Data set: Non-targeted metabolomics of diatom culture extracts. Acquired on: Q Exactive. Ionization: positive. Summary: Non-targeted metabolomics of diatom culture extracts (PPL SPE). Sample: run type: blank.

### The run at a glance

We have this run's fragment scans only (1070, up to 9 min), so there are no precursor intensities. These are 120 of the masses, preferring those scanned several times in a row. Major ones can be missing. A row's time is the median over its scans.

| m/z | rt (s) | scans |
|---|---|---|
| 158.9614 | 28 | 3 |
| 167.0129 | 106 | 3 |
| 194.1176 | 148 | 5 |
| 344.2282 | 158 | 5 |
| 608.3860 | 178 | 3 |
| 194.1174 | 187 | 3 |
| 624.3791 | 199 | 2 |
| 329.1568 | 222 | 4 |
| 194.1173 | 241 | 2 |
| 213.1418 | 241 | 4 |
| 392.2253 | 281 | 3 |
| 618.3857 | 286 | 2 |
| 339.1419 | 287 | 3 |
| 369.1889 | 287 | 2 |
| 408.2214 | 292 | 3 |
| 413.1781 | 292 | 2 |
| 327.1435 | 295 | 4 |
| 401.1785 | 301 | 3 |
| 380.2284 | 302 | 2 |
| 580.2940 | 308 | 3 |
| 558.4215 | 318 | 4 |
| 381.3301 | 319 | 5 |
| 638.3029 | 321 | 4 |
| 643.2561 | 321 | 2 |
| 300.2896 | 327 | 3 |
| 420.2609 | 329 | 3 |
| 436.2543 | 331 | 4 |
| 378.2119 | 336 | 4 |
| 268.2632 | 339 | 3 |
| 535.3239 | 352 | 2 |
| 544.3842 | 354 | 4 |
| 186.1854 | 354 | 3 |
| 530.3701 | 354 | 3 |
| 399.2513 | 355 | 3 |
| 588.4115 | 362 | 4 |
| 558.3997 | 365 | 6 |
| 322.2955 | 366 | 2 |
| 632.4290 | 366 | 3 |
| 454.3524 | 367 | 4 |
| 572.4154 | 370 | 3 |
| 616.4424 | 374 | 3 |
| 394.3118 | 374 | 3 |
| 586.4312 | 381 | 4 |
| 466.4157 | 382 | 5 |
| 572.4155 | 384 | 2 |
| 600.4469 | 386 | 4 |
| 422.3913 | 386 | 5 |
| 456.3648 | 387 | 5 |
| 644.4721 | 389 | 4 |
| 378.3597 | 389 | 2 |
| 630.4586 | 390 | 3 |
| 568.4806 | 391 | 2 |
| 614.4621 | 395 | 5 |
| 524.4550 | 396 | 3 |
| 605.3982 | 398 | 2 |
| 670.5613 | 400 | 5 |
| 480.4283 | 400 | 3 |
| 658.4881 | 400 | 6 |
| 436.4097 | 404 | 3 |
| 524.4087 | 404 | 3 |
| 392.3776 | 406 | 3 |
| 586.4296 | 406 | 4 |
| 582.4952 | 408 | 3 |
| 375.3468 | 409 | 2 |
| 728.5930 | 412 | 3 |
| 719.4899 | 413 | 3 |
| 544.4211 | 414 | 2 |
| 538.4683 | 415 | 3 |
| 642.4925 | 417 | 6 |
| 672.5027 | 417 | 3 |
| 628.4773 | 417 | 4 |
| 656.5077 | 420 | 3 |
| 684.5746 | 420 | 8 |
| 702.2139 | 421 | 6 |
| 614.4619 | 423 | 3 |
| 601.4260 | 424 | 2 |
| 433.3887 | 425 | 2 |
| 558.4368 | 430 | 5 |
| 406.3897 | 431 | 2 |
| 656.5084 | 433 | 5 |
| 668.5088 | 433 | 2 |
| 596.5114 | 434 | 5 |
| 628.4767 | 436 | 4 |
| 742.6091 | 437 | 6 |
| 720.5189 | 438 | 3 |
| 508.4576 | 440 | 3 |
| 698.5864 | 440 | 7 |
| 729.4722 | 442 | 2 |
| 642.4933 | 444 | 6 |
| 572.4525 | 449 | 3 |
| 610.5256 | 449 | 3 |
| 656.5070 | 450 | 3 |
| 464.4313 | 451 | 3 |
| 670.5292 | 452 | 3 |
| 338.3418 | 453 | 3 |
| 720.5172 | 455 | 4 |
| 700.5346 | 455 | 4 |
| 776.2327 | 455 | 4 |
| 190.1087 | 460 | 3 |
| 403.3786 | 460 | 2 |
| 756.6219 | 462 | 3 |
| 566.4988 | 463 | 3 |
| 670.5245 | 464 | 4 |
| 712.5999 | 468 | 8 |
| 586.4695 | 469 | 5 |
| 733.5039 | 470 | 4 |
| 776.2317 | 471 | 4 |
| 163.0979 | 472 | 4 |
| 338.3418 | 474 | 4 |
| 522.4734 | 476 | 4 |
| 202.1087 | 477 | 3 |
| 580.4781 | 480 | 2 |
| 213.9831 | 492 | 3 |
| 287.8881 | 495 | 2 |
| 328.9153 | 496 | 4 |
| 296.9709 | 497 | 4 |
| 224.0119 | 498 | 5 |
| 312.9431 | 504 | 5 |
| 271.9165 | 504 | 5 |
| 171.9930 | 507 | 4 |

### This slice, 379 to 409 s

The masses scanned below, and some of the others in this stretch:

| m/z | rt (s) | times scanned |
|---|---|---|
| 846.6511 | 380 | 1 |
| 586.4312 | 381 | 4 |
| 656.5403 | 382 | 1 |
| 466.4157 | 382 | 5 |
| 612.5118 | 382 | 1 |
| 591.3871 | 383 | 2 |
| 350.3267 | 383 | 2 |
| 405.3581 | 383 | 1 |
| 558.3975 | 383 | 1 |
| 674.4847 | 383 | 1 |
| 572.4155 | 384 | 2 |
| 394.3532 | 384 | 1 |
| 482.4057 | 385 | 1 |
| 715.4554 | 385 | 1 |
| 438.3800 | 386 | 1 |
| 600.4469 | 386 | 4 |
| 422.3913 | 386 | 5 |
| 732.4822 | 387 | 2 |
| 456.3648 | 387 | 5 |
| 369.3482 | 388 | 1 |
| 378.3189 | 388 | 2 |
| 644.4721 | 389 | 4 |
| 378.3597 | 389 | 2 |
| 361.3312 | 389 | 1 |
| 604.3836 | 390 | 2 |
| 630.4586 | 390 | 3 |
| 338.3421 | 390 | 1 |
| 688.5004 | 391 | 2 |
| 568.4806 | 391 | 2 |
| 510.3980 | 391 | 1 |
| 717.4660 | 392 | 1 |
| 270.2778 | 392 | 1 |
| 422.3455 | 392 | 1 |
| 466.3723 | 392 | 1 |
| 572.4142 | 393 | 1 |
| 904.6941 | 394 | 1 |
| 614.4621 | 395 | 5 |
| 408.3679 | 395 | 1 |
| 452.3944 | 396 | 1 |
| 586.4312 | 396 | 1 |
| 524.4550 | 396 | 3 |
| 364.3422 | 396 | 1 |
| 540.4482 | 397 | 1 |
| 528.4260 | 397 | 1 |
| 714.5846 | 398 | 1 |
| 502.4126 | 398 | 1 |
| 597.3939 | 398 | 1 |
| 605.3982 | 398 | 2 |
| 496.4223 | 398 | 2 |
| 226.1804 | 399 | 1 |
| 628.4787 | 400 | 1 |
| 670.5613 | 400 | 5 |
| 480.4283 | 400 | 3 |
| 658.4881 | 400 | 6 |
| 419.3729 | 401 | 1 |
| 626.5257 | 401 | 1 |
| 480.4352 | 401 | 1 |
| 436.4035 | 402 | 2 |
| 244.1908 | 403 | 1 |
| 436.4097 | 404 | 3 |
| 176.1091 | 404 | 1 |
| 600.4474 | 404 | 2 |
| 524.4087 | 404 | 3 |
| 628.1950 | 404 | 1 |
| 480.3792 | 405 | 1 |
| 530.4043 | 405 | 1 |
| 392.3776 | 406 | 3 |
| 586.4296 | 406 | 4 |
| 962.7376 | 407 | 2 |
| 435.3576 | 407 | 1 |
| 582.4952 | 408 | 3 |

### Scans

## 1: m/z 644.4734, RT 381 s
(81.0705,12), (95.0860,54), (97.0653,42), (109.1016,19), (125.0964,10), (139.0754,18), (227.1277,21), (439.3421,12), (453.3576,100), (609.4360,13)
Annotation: Ion formula probably C35H66NO9+.
Annotated peaks: m/z 609.4360 C35H61O8+; m/z 453.3576 C27H49O5+; m/z 439.3421 C26H47O5+; m/z 227.1277 C12H19O4+; m/z 139.0754 C8H11O2+; m/z 125.0964 C8H13O+; m/z 109.1016 C8H13+; m/z 97.0653 C6H9O+; m/z 95.0860 C7H11+; m/z 81.0705 C6H9+

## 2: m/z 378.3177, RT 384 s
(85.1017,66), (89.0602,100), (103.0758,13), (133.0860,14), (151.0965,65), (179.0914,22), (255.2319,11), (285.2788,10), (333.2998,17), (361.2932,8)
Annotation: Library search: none. No formula scored well. Low-mass fragments fit 89.0602 C4H9O2+, 85.1017 C6H13+. Commonly read as 89.0602 (polyethylene glycol unit), though other structures fit.

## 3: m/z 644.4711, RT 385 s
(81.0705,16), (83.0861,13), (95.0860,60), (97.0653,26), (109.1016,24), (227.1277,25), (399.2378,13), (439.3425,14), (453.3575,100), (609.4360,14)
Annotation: Ion formula probably C35H66NO9+.
Annotated peaks: m/z 609.4360 C35H61O8+; m/z 453.3575 C27H49O5+; m/z 439.3425 C26H47O5+; m/z 399.2378 C21H35O7+; m/z 227.1277 C12H19O4+; m/z 109.1016 C8H13+; m/z 97.0653 C6H9O+; m/z 95.0860 C7H11+; m/z 83.0861 C6H11+; m/z 81.0705 C6H9+

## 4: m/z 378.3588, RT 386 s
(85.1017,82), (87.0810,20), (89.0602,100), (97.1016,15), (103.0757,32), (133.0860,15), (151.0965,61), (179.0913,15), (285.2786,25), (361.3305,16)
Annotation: Likely formula C21H44O4 ([M+NH4]+, ion C21H48NO4+). Likely class: Organooxygen compounds.
Annotated peaks: m/z 361.3305 C21H45O4+; m/z 285.2786 C18H37O2+; m/z 151.0965 C6H15O4+; m/z 103.0757 C5H11O2+; m/z 97.1016 C7H13+; m/z 87.0810 C5H11O+; m/z 85.1017 C6H13+

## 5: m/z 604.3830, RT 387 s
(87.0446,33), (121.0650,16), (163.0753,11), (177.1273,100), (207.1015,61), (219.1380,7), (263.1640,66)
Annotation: [M+NH4]+ of C34H50O8, probably Cc1cc(CCC(=O)OCCOCCOCCOC(=O)CCc2cc(C)c(O)c(C(C)(C)C)c2)cc(C(C)(C)C)c1O. Likely class: Benzene and substituted derivatives.
Candidates for C34H50O8 [M+NH4]+, with the chance of each: Cc1cc(CCC(=O)OCCOCCOCCOC(=O)CCc2cc(C)c(O)c(C(C)(C)C)c2)cc(C(C)(C)C)c1O (0.85); something else (0.15)
Annotated peaks: m/z 263.1640 C16H23O3+ (*CCOC(=O)CCc1cc(C)c(O)c(C(C)(C)C)c1); m/z 219.1380 C14H19O2+ (*C(=O)CCc1cc(C)c(O)c(C(C)(C)C)c1); m/z 207.1015 C12H15O3+; m/z 177.1273 C12H17O+ (*Cc1cc(C)c(O)c(C(C)(C)C)c1); m/z 163.0753 C10H11O2+; m/z 121.0650 C8H9O+; m/z 87.0446 C4H7O2+

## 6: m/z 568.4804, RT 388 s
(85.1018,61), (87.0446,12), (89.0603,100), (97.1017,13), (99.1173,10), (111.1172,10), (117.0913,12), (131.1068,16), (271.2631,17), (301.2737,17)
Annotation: Likely formula C30H62O8 ([M+NH4]+, ion C30H66NO8+). Likely class: Organooxygen compounds.
Candidates for C30H62O8 [M+NH4]+, with the chance of each: CCCCCCCCCCCCCOCCOCCOCCOCCOCCOCCOCCOC(C)C (0.20); CCCCCCCCCCCCCOCCOCCOCCOCCOCCOCCOCCOCCC (in silico) (0.04); something else (0.76)
Annotated peaks: m/z 301.2737 C18H37O3+; m/z 271.2631 C17H35O2+; m/z 131.1068 C7H15O2+; m/z 117.0913 C6H13O2+; m/z 111.1172 C8H15+; m/z 99.1173 C7H15+; m/z 97.1017 C7H13+; m/z 87.0446 C4H7O2+; m/z 85.1018 C6H13+

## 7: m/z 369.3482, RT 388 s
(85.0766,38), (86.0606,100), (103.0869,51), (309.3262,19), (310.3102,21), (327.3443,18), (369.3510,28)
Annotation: Likely formula C22H44N2O2 ([M+H]+, ion C22H45N2O2+).
Candidates for C22H44N2O2 [M+H]+, with the chance of each: CCCCCCCCCCCCCCCCCC(=O)NCCNC(C)=O (in silico) (0.17); something else (0.83)
Annotated peaks: m/z 369.3510 precursor; m/z 310.3102 C20H40NO+; m/z 309.3262 C20H41N2+; m/z 103.0869 C4H11N2O+; m/z 86.0606 C4H8NO+; m/z 85.0766 C4H9N2+

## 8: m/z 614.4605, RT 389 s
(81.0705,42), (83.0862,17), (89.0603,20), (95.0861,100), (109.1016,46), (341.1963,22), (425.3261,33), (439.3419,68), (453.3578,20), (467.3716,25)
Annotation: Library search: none. No formula scored well. Low-mass fragments fit 109.1016 C8H13+, 95.0861 C7H11+, 89.0603 C4H9O2+, 83.0862 C6H11+, 81.0705 C6H9+. Commonly read as 89.0603 (polyethylene glycol unit), though other structures fit.

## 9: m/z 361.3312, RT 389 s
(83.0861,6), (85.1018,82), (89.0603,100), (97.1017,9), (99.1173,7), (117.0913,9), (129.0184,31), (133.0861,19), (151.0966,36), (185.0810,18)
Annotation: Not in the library, but it fragments like Triethylene Glycol Monododecyl Ether (CCCCCCCCCCCCOCCOCCOCCO) offset by +42.0470 = +C3H6. Ion C21H45O4+, neutral C21H44O4. The scaffold is a hypothesis.
Annotated peaks: m/z 151.0966 C6H15O4+; m/z 99.1173 C7H15+; m/z 97.1017 C7H13+; m/z 85.1018 C6H13+

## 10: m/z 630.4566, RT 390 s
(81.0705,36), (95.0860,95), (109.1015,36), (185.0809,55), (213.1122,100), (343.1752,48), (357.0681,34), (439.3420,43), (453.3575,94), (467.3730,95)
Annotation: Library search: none. No formula scored well. Low-mass fragments fit 109.1015 C8H13+, 95.0860 C7H11+, 81.0705 C6H9+.

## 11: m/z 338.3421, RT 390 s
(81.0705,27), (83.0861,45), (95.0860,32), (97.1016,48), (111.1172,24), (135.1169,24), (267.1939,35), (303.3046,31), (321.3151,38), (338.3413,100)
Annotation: Likely formula C22H43NO ([M+H]+, ion C22H44NO+). Likely class: Fatty Acyls.
Annotated peaks: m/z 338.3413 precursor; m/z 321.3151 C22H41O+; m/z 303.3046 C22H39+; m/z 135.1169 C10H15+; m/z 111.1172 C8H15+; m/z 97.1016 C7H13+; m/z 95.0860 C7H11+; m/z 83.0861 C6H11+; m/z 81.0705 C6H9+

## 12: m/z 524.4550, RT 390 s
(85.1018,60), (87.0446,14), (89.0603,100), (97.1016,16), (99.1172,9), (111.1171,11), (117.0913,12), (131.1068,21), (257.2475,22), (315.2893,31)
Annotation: Likely formula C28H58O7 ([M+NH4]+, ion C28H62NO7+). Likely class: Organooxygen compounds.
Annotated peaks: m/z 257.2475 C16H33O2+; m/z 131.1068 C7H15O2+; m/z 117.0913 C6H13O2+; m/z 111.1171 C8H15+; m/z 99.1172 C7H15+; m/z 97.1016 C7H13+; m/z 87.0446 C4H7O2+; m/z 85.1018 C6H13+

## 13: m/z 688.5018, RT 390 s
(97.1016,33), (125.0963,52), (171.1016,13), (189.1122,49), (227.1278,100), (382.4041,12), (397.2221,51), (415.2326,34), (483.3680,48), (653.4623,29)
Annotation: Ion formula probably C37H70NO10+.
Annotated peaks: m/z 653.4623 C37H65O9+; m/z 483.3680 C28H51O6+; m/z 415.2326 C21H35O8+; m/z 382.4041 C25H52NO+; m/z 227.1278 C12H19O4+; m/z 189.1122 C9H17O4+; m/z 171.1016 C9H15O3+; m/z 125.0963 C8H13O+; m/z 97.1016 C7H13+

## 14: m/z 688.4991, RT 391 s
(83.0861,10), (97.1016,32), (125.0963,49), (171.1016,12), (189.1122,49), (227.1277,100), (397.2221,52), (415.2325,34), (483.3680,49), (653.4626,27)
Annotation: Ion formula probably C37H70NO10+.
Annotated peaks: m/z 653.4626 C37H65O9+; m/z 483.3680 C28H51O6+; m/z 415.2325 C21H35O8+; m/z 227.1277 C12H19O4+; m/z 189.1122 C9H17O4+; m/z 171.1016 C9H15O3+; m/z 125.0963 C8H13O+; m/z 97.1016 C7H13+; m/z 83.0861 C6H11+

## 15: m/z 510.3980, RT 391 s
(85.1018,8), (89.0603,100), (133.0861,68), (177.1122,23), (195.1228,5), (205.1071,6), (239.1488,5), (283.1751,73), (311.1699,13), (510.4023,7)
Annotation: Likely formula C26H52O8 ([M+NH4]+, ion C26H56NO8+).
Annotated peaks: m/z 510.4023 precursor; m/z 311.1699 C13H27O8+; m/z 283.1751 C12H27O7+; m/z 239.1488 C10H23O6+; m/z 205.1071 C9H17O5+; m/z 195.1228 C8H19O5+; m/z 177.1122 C8H17O4+; m/z 133.0861 C6H13O3+; m/z 89.0603 C4H9O2+; m/z 85.1018 C6H13+

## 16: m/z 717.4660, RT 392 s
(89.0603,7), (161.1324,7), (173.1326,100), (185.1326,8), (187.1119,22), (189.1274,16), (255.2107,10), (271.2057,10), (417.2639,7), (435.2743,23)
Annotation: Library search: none. No formula scored well. Low-mass fragments fit 173.1326 C13H17+, 161.1324 C12H17+, 89.0603 C4H9O2+.

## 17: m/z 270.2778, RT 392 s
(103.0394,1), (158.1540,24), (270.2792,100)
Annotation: Ion formula probably C17H36NO+. A better scan would help confirm this.
Candidates for C17H35NO [M+H]+, with the chance of each: N-octylnonanamide, CCCCCCCCNC(=O)CCCCCCCC (0.13); something else (0.87)
Annotated peaks: m/z 270.2792 precursor; m/z 158.1540 C9H20NO+

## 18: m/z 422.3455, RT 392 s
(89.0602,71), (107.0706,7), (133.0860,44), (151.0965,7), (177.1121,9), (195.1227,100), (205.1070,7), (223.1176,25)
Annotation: Likely formula C22H44O6 ([M+NH4]+, ion C22H48NO6+). Likely class: Carboxylic acids and derivatives.
Candidates for C22H44O6 [M+NH4]+, with the chance of each: CCCCCCCCCCCCCOCCOCCOCCOCCOC=O (in silico) (0.12); something else (0.88)
Annotated peaks: m/z 223.1176 C9H19O6+; m/z 205.1070 C9H17O5+; m/z 195.1227 C8H19O5+; m/z 151.0965 C6H15O4+; m/z 107.0706 C4H11O3+

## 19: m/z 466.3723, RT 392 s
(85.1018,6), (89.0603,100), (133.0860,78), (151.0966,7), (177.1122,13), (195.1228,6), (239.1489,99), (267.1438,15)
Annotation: Likely formula C24H48O7 ([M+NH4]+, ion C24H52NO7+). Likely class: Carboxylic acids and derivatives.
Annotated peaks: m/z 267.1438 C11H23O7+; m/z 239.1489 C10H23O6+; m/z 195.1228 C8H19O5+; m/z 151.0966 C6H15O4+; m/z 85.1018 C6H13+

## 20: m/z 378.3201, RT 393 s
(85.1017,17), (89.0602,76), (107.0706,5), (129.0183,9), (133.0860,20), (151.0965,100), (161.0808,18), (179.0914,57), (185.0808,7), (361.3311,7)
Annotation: Likely formula C20H40O5 ([M+NH4]+, ion C20H44NO5+).
Candidates for C20H40O5 [M+NH4]+, with the chance of each: CCCCCCCCCCCCCOCCOCCOCCOC=O (in silico) (0.18); something else (0.82)
Annotated peaks: m/z 179.0914 C7H15O5+; m/z 161.0808 C7H13O4+; m/z 151.0965 C6H15O4+; m/z 107.0706 C4H11O3+; m/z 85.1017 C6H13+

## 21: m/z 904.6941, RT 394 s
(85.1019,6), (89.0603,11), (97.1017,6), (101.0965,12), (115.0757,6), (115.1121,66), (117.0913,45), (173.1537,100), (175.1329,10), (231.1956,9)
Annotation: Ion formula probably C46H98NO15+.
Candidates for C46H94O15 [M+NH4]+, with the chance of each: CCCCOCC(C)OCC(C)OCC(C)OCC(C)OCC(C)OCC(C)OCC(C)OCC(C)OCC(C)OCC(C)OCC(C)OCC(C)OCC(C)OCC(C)O (0.43); CCCCOC(C)COC(C)COC(C)COC(C)COC(C)COC(C)COC(C)COC(C)COC(C)COC(C)COC(C)COC(C)COC(C)COC(C)CO (0.09); something else (0.48)
Annotated peaks: m/z 231.1956 C13H27O3+; m/z 175.1329 C9H19O3+; m/z 173.1537 C10H21O2+; m/z 117.0913 C6H13O2+; m/z 115.1121 C7H15O+; m/z 115.0757 C6H11O2+; m/z 101.0965 C6H13O+; m/z 97.1017 C7H13+; m/z 89.0603 C4H9O2+; m/z 85.1019 C6H13+

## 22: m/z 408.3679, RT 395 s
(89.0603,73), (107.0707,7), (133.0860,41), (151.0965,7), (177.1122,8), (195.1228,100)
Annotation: [M+NH4]+ of C22H46O5; a weak lead is 2-[2-[2-(2-tetradecoxyethoxy)ethoxy]ethoxy]ethanol, CCCCCCCCCCCCCCOCCOCCOCCOCCO or something close to it. Likely class: Organooxygen compounds.
Annotated peaks: m/z 195.1228 C8H19O5+; m/z 151.0965 C6H15O4+; m/z 107.0707 C4H11O3+

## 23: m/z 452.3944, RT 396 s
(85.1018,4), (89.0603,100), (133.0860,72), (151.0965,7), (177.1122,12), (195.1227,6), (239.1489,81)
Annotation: Likely CCCCCCCCCCCCCCOCCOCCOCCOCCOCCO or a close isomer (C24H50O6, [M+NH4]+). Likely class: Organooxygen compounds.
Annotated peaks: m/z 239.1489 C10H23O6+; m/z 195.1227 C8H19O5+; m/z 151.0965 C6H15O4+; m/z 85.1018 C6H13+

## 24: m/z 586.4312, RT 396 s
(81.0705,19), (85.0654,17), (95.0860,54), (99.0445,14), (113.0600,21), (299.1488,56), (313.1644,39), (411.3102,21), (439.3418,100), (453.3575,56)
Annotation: Ion formula probably C32H60NO8+.
Annotated peaks: m/z 453.3575 C27H49O5+; m/z 439.3418 C26H47O5+; m/z 411.3102 C24H43O5+; m/z 313.1644 C16H25O6+; m/z 299.1488 C15H23O6+; m/z 113.0600 C6H9O2+; m/z 99.0445 C5H7O2+; m/z 95.0860 C7H11+; m/z 85.0654 C5H9O+; m/z 81.0705 C6H9+

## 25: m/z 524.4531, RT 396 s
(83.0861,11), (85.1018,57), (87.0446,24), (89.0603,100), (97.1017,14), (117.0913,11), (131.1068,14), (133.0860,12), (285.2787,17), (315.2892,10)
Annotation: Likely formula C28H58O7 ([M+NH4]+, ion C28H62NO7+). Likely class: Organooxygen compounds.
Annotated peaks: m/z 285.2787 C18H37O2+; m/z 131.1068 C7H15O2+; m/z 117.0913 C6H13O2+; m/z 97.1017 C7H13+; m/z 87.0446 C4H7O2+; m/z 85.1018 C6H13+; m/z 83.0861 C6H11+

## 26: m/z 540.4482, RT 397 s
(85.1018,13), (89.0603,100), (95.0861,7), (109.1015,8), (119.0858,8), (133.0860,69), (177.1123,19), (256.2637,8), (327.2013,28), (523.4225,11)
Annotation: Likely formula C28H58O8 ([M+NH4]+, ion C28H62NO8+). Likely class: Organooxygen compounds.
Candidates for C28H58O8 [M+NH4]+, with the chance of each: CCCCCCCCCCCCCCOCCOCCOCCOCCOCCOCCOCCO (0.52); something else (0.48)
Annotated peaks: m/z 523.4225 C28H59O8+; m/z 327.2013 C14H31O8+; m/z 256.2637 C16H34NO+; m/z 119.0858 C9H11+; m/z 109.1015 C8H13+; m/z 95.0861 C7H11+; m/z 85.1018 C6H13+

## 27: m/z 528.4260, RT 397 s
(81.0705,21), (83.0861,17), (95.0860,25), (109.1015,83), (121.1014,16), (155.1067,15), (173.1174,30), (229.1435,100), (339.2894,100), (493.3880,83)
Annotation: Likely formula C30H54O6 ([M+NH4]+, ion C30H58NO6+). Likely class: Glycerolipids.
Annotated peaks: m/z 493.3880 C30H53O5+; m/z 339.2894 C21H39O3+; m/z 229.1435 C12H21O4+; m/z 173.1174 C9H17O3+; m/z 155.1067 C9H15O2+; m/z 121.1014 C9H13+; m/z 109.1015 C8H13+; m/z 95.0860 C7H11+; m/z 83.0861 C6H11+; m/z 81.0705 C6H9+

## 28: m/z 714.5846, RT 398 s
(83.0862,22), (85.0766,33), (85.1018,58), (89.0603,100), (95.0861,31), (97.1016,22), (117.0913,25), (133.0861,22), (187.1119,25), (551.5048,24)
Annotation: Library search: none. No formula scored well. Low-mass fragments fit 97.1016 C7H13+, 95.0861 C7H11+, 89.0603 C4H9O2+, 85.1018 C6H13+, 85.0766 C4H9N2+, 83.0862 C6H11+. Commonly read as 89.0603 (polyethylene glycol unit), though other structures fit.

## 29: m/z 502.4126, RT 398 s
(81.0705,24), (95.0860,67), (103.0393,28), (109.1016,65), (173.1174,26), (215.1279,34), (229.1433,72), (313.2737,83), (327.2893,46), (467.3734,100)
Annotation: Ion formula probably C28H56NO6+.
Annotated peaks: m/z 467.3734 C28H51O5+; m/z 327.2893 C20H39O3+; m/z 313.2737 C19H37O3+; m/z 229.1433 C12H21O4+; m/z 215.1279 C11H19O4+; m/z 173.1174 C9H17O3+; m/z 109.1016 C8H13+; m/z 103.0393 C4H7O3+; m/z 95.0860 C7H11+; m/z 81.0705 C6H9+

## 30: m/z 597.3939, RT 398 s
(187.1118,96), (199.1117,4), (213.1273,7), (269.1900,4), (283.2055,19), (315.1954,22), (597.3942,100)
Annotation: Ion formula C40H53O4+; adduct and structure open. Likely class: Prenol lipids.
Annotated peaks: m/z 597.3942 precursor; m/z 315.1954 C20H27O3+; m/z 283.2055 C20H27O+; m/z 269.1900 C19H25O+; m/z 213.1273 C15H17O+; m/z 199.1117 C14H15O+; m/z 187.1118 C13H15O+

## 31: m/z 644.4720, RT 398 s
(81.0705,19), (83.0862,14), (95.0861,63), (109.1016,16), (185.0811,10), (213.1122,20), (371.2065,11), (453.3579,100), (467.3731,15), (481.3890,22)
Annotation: Ion formula probably C35H66NO9+.
Annotated peaks: m/z 481.3890 C29H53O5+; m/z 467.3731 C28H51O5+; m/z 453.3579 C27H49O5+; m/z 371.2065 C19H31O7+; m/z 213.1122 C11H17O4+; m/z 185.0811 C9H13O4+; m/z 109.1016 C8H13+; m/z 95.0861 C7H11+; m/z 83.0862 C6H11+; m/z 81.0705 C6H9+

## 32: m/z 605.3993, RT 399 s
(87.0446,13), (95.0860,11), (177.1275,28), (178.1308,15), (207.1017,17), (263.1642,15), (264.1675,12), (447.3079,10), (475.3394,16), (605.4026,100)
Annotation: Likely formula C33H58O8 ([M+Na]+, ion C33H58NaO8+).
Annotated peaks: m/z 605.4026 precursor; m/z 475.3394 C27H48NaO5+; m/z 447.3079 C25H44NaO5+; m/z 207.1017 C12H15O3+; m/z 177.1275 C12H17O+; m/z 95.0860 C7H11+; m/z 87.0446 C4H7O2+

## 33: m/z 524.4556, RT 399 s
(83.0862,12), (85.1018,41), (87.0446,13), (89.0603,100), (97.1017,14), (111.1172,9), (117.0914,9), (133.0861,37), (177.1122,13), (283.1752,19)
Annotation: [M+NH4]+ of C28H58O7; a weak lead is CCCCCCCCCCCCCCCCOCCOCCOCCOCCOCCOCCO or something close to it. Likely class: Organooxygen compounds.
Annotated peaks: m/z 283.1752 C12H27O7+; m/z 117.0914 C6H13O2+; m/z 111.1172 C8H15+; m/z 97.1017 C7H13+; m/z 87.0446 C4H7O2+; m/z 85.1018 C6H13+; m/z 83.0862 C6H11+

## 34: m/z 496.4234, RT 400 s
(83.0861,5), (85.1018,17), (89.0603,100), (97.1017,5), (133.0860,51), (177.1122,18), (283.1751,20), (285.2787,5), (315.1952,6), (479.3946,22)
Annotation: [M+NH4]+ of C26H54O7; a weak lead is 3,6,9,12,15,18-Hexaoxadotriacontan-1-ol, CCCCCCCCCCCCCCOCCOCCOCCOCCOCCOCCO or something close to it. Likely class: Organooxygen compounds.
Annotated peaks: m/z 479.3946 C26H55O7+; m/z 283.1751 C12H27O7+; m/z 97.1017 C7H13+; m/z 85.1018 C6H13+; m/z 83.0861 C6H11+

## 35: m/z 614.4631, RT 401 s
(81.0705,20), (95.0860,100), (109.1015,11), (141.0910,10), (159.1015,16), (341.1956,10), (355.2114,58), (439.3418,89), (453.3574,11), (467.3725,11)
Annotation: Ion formula probably C34H64NO8+.
Annotated peaks: m/z 467.3725 C28H51O5+; m/z 453.3574 C27H49O5+; m/z 439.3418 C26H47O5+; m/z 355.2114 C19H31O6+; m/z 341.1956 C18H29O6+; m/z 159.1015 C8H15O3+; m/z 141.0910 C8H13O2+; m/z 109.1015 C8H13+; m/z 95.0860 C7H11+; m/z 81.0705 C6H9+

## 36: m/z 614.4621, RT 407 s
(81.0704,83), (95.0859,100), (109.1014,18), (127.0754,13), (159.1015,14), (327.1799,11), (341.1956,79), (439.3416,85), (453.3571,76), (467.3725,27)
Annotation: Ion formula probably C34H64NO8+.
Annotated peaks: m/z 467.3725 C28H51O5+; m/z 453.3571 C27H49O5+; m/z 439.3416 C26H47O5+; m/z 341.1956 C18H29O6+; m/z 327.1799 C17H27O6+; m/z 159.1015 C8H15O3+; m/z 127.0754 C7H11O2+; m/z 109.1014 C8H13+; m/z 95.0859 C7H11+; m/z 81.0704 C6H9+

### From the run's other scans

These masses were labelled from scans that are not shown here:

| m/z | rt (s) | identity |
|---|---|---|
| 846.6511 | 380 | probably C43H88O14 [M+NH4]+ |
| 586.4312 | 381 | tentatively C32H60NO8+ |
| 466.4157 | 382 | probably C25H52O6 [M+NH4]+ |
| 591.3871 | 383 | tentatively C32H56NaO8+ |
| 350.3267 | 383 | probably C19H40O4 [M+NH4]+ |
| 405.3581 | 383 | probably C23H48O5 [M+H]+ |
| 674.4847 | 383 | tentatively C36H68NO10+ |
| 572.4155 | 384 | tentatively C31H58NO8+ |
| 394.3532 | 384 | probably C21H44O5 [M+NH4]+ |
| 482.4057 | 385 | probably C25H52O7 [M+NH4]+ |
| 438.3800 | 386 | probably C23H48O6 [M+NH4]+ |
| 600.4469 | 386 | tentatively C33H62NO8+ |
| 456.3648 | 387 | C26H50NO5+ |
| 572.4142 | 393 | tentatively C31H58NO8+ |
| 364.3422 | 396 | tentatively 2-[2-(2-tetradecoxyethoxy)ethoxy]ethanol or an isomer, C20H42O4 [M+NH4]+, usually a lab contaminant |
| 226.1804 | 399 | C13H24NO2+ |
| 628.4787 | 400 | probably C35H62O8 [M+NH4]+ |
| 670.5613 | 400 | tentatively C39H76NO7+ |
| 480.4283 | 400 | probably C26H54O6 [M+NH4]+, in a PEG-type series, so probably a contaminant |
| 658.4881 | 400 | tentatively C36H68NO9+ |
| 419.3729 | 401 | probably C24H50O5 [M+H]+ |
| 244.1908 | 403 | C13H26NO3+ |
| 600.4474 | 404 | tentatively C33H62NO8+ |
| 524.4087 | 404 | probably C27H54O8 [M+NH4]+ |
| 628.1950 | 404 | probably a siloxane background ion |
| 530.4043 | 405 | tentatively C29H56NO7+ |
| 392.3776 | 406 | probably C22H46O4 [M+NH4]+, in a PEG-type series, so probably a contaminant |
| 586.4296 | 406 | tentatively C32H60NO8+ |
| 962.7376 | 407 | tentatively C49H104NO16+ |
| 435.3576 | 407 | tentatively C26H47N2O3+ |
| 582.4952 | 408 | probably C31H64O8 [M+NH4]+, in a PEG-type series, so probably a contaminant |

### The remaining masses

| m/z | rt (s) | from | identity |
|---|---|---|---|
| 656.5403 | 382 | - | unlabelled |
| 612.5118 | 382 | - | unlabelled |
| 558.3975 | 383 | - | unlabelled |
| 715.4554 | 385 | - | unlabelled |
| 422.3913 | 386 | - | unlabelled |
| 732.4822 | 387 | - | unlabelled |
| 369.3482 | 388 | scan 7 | probably C22H44N2O2 [M+H]+ |
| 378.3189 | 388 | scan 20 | probably C20H40O5 [M+NH4]+ |
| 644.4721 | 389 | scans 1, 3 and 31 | tentatively C35H66NO9+ |
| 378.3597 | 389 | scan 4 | probably C21H44O4 [M+NH4]+ |
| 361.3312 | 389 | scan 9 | C21H45O4+ |
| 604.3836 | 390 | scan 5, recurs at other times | likely Cc1cc(CCC(=O)OCCOCCOCCOC(=O)CCc2cc(C)c(O)c(C(C)(C)C)c2)cc(C(C)(C)C)c1O, C34H50O8 [M+NH4]+, usually a lab contaminant (perhaps background, or a peak's tail) |
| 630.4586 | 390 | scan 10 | unlabelled |
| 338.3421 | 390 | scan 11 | probably C22H43NO [M+H]+ |
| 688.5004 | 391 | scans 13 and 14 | tentatively C37H70NO10+ |
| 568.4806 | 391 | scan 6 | probably C30H62O8 [M+NH4]+, in a PEG-type series, so probably a contaminant |
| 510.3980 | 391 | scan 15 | probably C26H52O8 [M+NH4]+ |
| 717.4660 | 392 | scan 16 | unlabelled |
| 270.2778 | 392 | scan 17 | tentatively C17H36NO+ |
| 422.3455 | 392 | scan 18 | probably C22H44O6 [M+NH4]+ |
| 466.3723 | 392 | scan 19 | probably C24H48O7 [M+NH4]+ |
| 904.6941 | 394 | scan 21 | tentatively C46H98NO15+ |
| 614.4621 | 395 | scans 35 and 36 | tentatively C34H64NO8+ |
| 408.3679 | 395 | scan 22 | tentatively 2-[2-[2-(2-tetradecoxyethoxy)ethoxy]ethoxy]ethanol or an isomer, C22H46O5 [M+NH4]+, usually a lab contaminant |
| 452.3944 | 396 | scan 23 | likely CCCCCCCCCCCCCCOCCOCCOCCOCCOCCO or an isomer, C24H50O6 [M+NH4]+, usually a lab contaminant |
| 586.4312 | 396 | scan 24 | tentatively C32H60NO8+ |
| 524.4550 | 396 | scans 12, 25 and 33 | tentatively CCCCCCCCCCCCCCCCOCCOCCOCCOCCOCCOCCO or an isomer, C28H58O7 [M+NH4]+, usually a lab contaminant |
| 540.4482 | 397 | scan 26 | probably C28H58O8 [M+NH4]+, in a PEG-type series, so probably a contaminant |
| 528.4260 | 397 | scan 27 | probably C30H54O6 [M+NH4]+ |
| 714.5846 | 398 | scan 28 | unlabelled |
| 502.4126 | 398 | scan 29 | tentatively C28H56NO6+ |
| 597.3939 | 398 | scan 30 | C40H53O4+ |
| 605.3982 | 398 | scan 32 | probably C33H58O8 [M+Na]+ |
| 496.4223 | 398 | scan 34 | tentatively 3,6,9,12,15,18-Hexaoxadotriacontan-1-ol or an isomer, C26H54O7 [M+NH4]+, usually a lab contaminant |
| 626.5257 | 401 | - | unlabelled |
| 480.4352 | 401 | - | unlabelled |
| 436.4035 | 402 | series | probably a PEG-type polymer or detergent, in a series with steps of C2H4O |
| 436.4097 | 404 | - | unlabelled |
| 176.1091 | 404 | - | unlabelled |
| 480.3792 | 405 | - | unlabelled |